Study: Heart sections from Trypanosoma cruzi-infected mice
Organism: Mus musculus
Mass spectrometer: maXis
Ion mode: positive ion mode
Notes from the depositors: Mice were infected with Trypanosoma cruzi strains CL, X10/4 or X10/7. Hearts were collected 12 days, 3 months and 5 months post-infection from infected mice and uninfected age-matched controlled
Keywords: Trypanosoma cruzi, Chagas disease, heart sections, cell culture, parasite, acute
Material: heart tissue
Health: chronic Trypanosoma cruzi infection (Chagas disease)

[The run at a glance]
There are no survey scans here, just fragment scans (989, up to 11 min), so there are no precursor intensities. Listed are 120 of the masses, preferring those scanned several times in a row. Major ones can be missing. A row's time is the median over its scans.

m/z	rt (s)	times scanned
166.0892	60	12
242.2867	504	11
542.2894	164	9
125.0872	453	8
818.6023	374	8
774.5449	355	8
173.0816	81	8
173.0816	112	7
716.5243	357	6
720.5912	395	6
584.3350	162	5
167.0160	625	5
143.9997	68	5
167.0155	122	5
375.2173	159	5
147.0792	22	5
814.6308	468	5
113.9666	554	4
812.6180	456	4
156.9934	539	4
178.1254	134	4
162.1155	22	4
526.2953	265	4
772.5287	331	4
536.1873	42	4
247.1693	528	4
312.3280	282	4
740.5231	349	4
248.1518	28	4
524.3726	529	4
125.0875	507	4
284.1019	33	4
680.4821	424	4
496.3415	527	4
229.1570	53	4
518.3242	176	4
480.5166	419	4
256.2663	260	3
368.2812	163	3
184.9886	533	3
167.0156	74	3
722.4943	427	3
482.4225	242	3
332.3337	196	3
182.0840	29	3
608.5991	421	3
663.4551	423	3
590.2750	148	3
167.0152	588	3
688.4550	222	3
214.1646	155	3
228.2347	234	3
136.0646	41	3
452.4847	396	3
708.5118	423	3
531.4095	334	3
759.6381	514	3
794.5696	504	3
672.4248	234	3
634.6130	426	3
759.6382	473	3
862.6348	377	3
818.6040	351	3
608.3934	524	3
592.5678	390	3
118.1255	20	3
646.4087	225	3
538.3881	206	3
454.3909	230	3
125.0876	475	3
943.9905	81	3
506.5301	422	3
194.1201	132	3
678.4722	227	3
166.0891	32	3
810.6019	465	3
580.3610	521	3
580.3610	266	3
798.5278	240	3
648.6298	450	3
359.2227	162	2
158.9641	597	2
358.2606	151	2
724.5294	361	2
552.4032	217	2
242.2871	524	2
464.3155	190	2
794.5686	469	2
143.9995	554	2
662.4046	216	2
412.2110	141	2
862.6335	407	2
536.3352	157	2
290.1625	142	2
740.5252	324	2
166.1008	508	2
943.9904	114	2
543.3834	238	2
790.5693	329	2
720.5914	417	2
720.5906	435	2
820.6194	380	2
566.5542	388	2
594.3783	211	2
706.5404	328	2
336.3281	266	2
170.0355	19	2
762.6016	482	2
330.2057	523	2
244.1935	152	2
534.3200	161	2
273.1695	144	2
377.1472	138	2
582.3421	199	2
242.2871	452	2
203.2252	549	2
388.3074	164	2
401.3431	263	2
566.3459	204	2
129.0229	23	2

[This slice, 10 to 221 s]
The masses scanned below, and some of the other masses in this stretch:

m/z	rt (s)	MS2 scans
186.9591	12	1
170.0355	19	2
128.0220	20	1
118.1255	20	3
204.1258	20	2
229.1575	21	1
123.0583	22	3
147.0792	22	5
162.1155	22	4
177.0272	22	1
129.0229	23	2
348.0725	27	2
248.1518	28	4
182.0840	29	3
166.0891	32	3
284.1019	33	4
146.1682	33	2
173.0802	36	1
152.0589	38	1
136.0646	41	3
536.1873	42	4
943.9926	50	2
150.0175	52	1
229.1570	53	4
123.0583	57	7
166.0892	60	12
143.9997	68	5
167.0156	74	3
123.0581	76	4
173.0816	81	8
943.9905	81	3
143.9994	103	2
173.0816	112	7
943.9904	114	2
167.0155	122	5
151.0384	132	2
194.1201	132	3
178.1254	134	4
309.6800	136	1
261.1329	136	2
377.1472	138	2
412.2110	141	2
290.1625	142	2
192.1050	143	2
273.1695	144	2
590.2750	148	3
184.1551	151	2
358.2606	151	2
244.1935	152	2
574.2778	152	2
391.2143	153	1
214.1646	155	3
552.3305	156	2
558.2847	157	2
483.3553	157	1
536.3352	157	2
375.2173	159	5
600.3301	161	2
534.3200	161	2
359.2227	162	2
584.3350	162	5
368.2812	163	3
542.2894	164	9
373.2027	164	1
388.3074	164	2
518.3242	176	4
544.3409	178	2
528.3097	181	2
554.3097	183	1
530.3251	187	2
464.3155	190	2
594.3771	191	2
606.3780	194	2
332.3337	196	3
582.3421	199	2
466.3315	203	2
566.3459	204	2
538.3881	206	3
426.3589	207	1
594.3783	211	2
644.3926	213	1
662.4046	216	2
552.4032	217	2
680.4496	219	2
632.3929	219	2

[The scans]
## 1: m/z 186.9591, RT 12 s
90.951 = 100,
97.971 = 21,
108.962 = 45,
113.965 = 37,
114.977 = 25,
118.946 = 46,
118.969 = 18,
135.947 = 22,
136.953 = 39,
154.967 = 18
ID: Reads as inorganic or metal-containing ion. (p = 0.80)

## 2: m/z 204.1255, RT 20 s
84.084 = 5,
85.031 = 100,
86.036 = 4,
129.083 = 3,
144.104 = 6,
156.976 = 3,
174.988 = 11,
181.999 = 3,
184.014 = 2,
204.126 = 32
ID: Tentative composition C9H18NO4+. A better scan would help confirm this. Much of the strong signal is not assigned to this ion.

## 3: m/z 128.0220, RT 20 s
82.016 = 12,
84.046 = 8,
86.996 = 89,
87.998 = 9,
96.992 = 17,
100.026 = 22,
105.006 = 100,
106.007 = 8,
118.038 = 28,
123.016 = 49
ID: Mass differences fit CO to 100.026, CH2O2 to 82.016.

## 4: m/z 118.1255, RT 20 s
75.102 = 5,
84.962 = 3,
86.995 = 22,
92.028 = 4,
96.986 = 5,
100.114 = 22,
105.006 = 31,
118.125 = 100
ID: Mass differences fit H2O to 100.114. Low-mass fragments fit 100.114 C6H14N+.

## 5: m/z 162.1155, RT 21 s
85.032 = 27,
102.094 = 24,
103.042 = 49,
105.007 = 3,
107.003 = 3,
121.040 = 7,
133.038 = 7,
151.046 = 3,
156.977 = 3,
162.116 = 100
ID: Mass differences fit C3H9N to 103.042, C2H4O2 to 102.094.

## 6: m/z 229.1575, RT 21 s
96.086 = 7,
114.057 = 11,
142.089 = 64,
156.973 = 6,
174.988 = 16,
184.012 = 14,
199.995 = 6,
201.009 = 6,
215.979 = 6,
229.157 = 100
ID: Tentative composition C11H21N2O3+. A better scan would help confirm this.

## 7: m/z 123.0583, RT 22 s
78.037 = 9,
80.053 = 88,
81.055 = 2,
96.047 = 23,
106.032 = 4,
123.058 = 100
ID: Mass differences fit HCN to 96.047, HNCO to 80.053, CH3NO to 78.037.

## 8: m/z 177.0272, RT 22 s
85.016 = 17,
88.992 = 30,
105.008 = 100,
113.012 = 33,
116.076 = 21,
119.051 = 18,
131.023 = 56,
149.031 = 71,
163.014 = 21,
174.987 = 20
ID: Mass differences fit CO to 149.031, CH2O2 + H2O to 113.012.

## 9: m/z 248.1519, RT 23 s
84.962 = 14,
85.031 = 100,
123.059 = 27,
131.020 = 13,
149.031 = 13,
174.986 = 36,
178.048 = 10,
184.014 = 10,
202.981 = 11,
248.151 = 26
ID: Tentative composition C11H22NO5+. A better scan would help confirm this. Much of the strong signal is not assigned to this ion.

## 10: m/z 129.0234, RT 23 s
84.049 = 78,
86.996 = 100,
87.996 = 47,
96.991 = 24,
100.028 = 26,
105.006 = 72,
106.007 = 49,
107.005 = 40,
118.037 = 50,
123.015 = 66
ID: Not annotated.

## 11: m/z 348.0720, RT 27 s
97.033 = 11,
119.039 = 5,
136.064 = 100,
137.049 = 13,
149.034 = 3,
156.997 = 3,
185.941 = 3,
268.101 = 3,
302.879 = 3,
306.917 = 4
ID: [M+H]+ of C10H14N5O7P; probably adenosine 5'-monophosphate, Nc1ncnc2c1ncn2C1OC(COP(=O)(O)O)C(O)C1O or a near isomer. (p = 0.84). Class: Purine nucleotides.
Possible structures for C10H14N5O7P [M+H]+ (probability):
26% adenosine 5'-monophosphate, Nc1ncnc2c1ncn2C1OC(COP(=O)(O)O)C(O)C1O
12% 2'-Adenylic acid, Nc1ncnc2c1ncn2C1OC(CO)C(O)C1OP(=O)(O)O
12% Alpha-adenosine monophosphate, Nc1ncnc2ncn(C3OC(COP(=O)(O)O)C(O)C3O)c12
7% N=c1ncn(C2OC(COP(=O)(O)O)C(O)C2O)c2nc[nH]c12
3% 3'-AMP, Nc1ncnc2c1ncn2C1OC(CO)C(OP(=O)(O)O)C1O
40% something else

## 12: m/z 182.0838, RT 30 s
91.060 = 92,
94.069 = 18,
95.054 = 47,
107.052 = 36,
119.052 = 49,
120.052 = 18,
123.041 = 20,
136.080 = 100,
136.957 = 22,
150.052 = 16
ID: Tentative composition C6H16NO3S+. A better scan would help confirm this.

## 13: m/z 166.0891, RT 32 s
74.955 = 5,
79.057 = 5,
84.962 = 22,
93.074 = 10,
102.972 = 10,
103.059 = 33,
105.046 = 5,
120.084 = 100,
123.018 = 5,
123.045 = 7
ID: Mass differences fit CH2O2 to 120.084. Ranked ion formulas (unconfirmed): C6H16NO2S+, score 0.12.

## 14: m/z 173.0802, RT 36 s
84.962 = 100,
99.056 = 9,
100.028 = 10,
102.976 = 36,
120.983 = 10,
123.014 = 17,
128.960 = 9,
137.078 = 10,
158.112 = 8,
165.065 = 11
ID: Reads as inorganic or metal-containing ion. (p = 0.80)

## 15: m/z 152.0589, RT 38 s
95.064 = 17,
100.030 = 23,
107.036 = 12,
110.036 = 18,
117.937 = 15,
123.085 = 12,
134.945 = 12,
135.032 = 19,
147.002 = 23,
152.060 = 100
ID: Mass differences fit NH3 to 135.032, CH3NO to 107.036.

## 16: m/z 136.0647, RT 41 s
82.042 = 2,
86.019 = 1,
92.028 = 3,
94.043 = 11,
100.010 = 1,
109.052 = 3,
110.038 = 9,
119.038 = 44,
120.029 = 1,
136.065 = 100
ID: Tentative composition C3H11N3OP+. Possibly formed in the source. (p = 0.62).
Assigned peaks:
m/z 82.042 CH9NOP+ (C2H2N2 lost)
m/z 94.043 C2H9NOP+ (CH2N2 lost)
m/z 109.052 C2H10N2OP+ (HCN lost)
m/z 119.038 C3H8N2OP+ (NH3 lost)
m/z 136.065 precursor

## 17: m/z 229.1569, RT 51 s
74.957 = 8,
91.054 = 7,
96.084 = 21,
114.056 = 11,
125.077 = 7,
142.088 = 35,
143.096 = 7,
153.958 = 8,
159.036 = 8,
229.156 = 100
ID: Composition C11H21N2O3+; not identified further. A better scan would help confirm this.

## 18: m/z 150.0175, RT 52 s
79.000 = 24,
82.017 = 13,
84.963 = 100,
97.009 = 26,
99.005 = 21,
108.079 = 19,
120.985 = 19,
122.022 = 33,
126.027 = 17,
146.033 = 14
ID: Reads as inorganic or metal-containing ion. A better scan would help confirm this. (p = 0.63)

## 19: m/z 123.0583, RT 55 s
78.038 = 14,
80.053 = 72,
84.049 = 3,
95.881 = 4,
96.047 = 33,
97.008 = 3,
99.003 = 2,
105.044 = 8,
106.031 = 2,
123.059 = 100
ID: Mass differences fit HCN to 96.047, HNCO to 80.053, CH3NO to 78.038.

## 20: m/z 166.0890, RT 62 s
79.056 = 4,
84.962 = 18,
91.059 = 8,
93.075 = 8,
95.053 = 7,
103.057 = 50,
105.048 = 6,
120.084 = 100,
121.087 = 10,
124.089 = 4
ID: Mass differences fit CH2O2 to 120.084. Ranked ion formulas (unconfirmed): C6H16NO2S+, score 0.48.

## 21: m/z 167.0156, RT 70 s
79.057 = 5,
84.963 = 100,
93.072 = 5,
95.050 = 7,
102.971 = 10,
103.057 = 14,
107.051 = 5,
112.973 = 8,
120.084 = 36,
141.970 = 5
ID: Reads as inorganic or metal-containing ion. A better scan would help confirm this. (p = 0.64)

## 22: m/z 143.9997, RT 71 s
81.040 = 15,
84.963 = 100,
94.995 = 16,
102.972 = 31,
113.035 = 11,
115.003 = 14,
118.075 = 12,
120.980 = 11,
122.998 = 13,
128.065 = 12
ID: Reads as inorganic or metal-containing ion. A better scan would help confirm this. (p = 0.78)

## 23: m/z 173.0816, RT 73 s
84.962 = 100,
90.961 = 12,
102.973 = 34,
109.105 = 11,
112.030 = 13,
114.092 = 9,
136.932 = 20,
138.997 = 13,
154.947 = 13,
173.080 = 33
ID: Reads as inorganic or metal-containing ion. (p = 0.80)

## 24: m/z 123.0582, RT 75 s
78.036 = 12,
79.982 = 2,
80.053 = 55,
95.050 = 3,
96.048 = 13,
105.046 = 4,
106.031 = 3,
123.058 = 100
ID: Mass differences fit HCN to 96.048, HNCO to 80.053, CH3NO to 78.036.

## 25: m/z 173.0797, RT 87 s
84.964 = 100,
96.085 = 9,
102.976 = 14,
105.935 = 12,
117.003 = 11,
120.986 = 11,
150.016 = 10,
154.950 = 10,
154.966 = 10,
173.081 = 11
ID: Tentative composition C8H13O4+. A better scan would help confirm this. Much of the strong signal is not assigned to this ion.

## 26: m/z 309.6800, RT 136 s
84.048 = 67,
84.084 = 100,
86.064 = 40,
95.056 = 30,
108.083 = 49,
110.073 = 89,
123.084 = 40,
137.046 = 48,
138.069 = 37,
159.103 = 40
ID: No confident match or formula.

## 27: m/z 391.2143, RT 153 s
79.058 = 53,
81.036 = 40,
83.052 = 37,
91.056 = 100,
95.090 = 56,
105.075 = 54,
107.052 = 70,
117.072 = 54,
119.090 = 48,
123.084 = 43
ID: Tentative composition C22H31O6+. Much of the strong signal is not assigned to this ion.

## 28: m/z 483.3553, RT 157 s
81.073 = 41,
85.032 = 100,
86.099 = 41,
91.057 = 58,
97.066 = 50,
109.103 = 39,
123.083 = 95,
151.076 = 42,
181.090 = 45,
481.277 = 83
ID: Low-mass fragments fit 109.103 C8H13+, 97.066 C6H9O+.

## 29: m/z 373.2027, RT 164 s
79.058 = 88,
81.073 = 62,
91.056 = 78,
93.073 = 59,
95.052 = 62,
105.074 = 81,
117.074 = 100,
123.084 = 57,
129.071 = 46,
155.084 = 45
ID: Tentative composition C22H29O5+. Much of the strong signal is not assigned to this ion.

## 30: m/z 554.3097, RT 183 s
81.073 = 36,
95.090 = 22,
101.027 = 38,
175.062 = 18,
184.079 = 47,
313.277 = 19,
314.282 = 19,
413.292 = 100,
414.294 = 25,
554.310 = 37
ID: Composition C25H49NO10P+; not identified further. (p = 0.95). Class: Glycerophospholipids.
Assigned peaks:
m/z 175.062 C7H11O5+
m/z 413.292 C23H41O6+ (C2H8NO4P lost)
m/z 554.310 precursor

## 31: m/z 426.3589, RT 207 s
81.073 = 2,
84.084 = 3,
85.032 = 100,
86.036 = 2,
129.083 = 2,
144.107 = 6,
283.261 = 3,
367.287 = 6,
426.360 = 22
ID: CAR 18:1, C25H47NO4, [M+H]+ (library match). Class: acylcarnitine.
Assigned peaks:
m/z 367.287 C22H39O4+ (C3H9N lost)
m/z 426.360 precursor

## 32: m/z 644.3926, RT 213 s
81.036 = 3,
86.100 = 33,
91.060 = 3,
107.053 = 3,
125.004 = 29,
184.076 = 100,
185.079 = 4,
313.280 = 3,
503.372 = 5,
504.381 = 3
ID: Composition C33H59NO9P+; not identified further. (p = 0.91). Class: Glycerophospholipids.
Assigned peaks:
m/z 503.372 C31H51O5+ (C2H8NO4P lost)

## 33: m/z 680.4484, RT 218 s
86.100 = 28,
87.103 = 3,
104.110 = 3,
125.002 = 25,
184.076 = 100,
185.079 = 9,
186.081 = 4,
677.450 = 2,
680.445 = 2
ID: Composition C34H67NO10P+; not identified further. (p = 0.99) Class: Glycerophospholipids.

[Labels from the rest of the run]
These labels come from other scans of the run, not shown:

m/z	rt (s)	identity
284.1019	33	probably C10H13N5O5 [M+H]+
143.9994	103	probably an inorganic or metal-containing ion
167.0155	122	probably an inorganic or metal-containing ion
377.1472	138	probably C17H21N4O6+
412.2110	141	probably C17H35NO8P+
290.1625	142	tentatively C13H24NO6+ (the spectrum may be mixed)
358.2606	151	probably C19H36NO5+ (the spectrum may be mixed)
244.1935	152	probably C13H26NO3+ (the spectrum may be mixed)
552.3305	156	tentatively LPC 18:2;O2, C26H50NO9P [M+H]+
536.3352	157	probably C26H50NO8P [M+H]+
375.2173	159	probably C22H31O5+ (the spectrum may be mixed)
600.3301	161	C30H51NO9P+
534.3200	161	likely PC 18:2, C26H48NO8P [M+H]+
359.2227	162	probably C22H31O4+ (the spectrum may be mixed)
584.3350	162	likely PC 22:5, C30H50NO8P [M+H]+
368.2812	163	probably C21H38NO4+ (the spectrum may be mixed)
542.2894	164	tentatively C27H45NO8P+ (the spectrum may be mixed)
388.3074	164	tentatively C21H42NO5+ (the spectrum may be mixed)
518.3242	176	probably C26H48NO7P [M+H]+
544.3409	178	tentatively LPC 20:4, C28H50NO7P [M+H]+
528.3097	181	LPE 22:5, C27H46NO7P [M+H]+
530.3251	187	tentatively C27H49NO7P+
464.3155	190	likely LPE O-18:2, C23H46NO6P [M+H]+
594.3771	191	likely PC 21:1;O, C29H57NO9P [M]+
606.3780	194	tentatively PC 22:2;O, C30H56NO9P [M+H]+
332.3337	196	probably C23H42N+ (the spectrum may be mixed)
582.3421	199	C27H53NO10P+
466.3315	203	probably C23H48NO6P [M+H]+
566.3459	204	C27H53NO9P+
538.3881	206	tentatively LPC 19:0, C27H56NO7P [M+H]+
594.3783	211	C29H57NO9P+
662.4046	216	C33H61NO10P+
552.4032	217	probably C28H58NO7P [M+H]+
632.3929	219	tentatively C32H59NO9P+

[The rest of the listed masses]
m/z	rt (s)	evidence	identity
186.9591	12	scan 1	probably an inorganic or metal-containing ion
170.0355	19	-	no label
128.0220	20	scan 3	no label
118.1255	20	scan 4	no label
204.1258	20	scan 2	tentatively C9H18NO4+ (the spectrum may be mixed)
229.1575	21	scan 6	tentatively C11H21N2O3+
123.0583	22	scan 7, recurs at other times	no label (perhaps background, or a peak's tail)
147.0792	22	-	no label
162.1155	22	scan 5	no label
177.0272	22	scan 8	no label
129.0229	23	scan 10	no label
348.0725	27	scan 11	likely adenosine 5'-monophosphate or an isomer, C10H14N5O7P [M+H]+
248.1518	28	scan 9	tentatively C11H22NO5+ (the spectrum may be mixed)
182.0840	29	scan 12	tentatively C6H16NO3S+
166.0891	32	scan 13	no label
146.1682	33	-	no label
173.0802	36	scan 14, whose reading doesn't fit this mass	no label
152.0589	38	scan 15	no label
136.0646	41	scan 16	tentatively C3H11N3OP+
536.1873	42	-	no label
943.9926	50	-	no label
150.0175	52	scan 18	probably an inorganic or metal-containing ion
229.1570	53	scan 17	probably C11H21N2O3+
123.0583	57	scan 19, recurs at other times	no label (perhaps background, or a peak's tail)
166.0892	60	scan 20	no label
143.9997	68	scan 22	probably an inorganic or metal-containing ion
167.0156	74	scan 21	probably an inorganic or metal-containing ion
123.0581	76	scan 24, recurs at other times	no label (perhaps background, or a peak's tail)
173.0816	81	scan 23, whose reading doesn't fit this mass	no label
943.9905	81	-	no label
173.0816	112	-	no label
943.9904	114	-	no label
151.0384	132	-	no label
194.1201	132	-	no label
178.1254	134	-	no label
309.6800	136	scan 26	no label
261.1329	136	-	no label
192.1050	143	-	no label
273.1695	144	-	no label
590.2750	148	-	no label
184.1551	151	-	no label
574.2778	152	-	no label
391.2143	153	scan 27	tentatively C22H31O6+ (the spectrum may be mixed)
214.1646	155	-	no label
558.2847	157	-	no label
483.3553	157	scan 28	no label
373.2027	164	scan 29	tentatively C22H29O5+ (the spectrum may be mixed)
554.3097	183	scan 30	C25H49NO10P+
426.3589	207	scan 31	putatively CAR 18:1, C25H47NO4 [M+H]+
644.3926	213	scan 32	C33H59NO9P+
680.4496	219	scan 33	C34H67NO10P+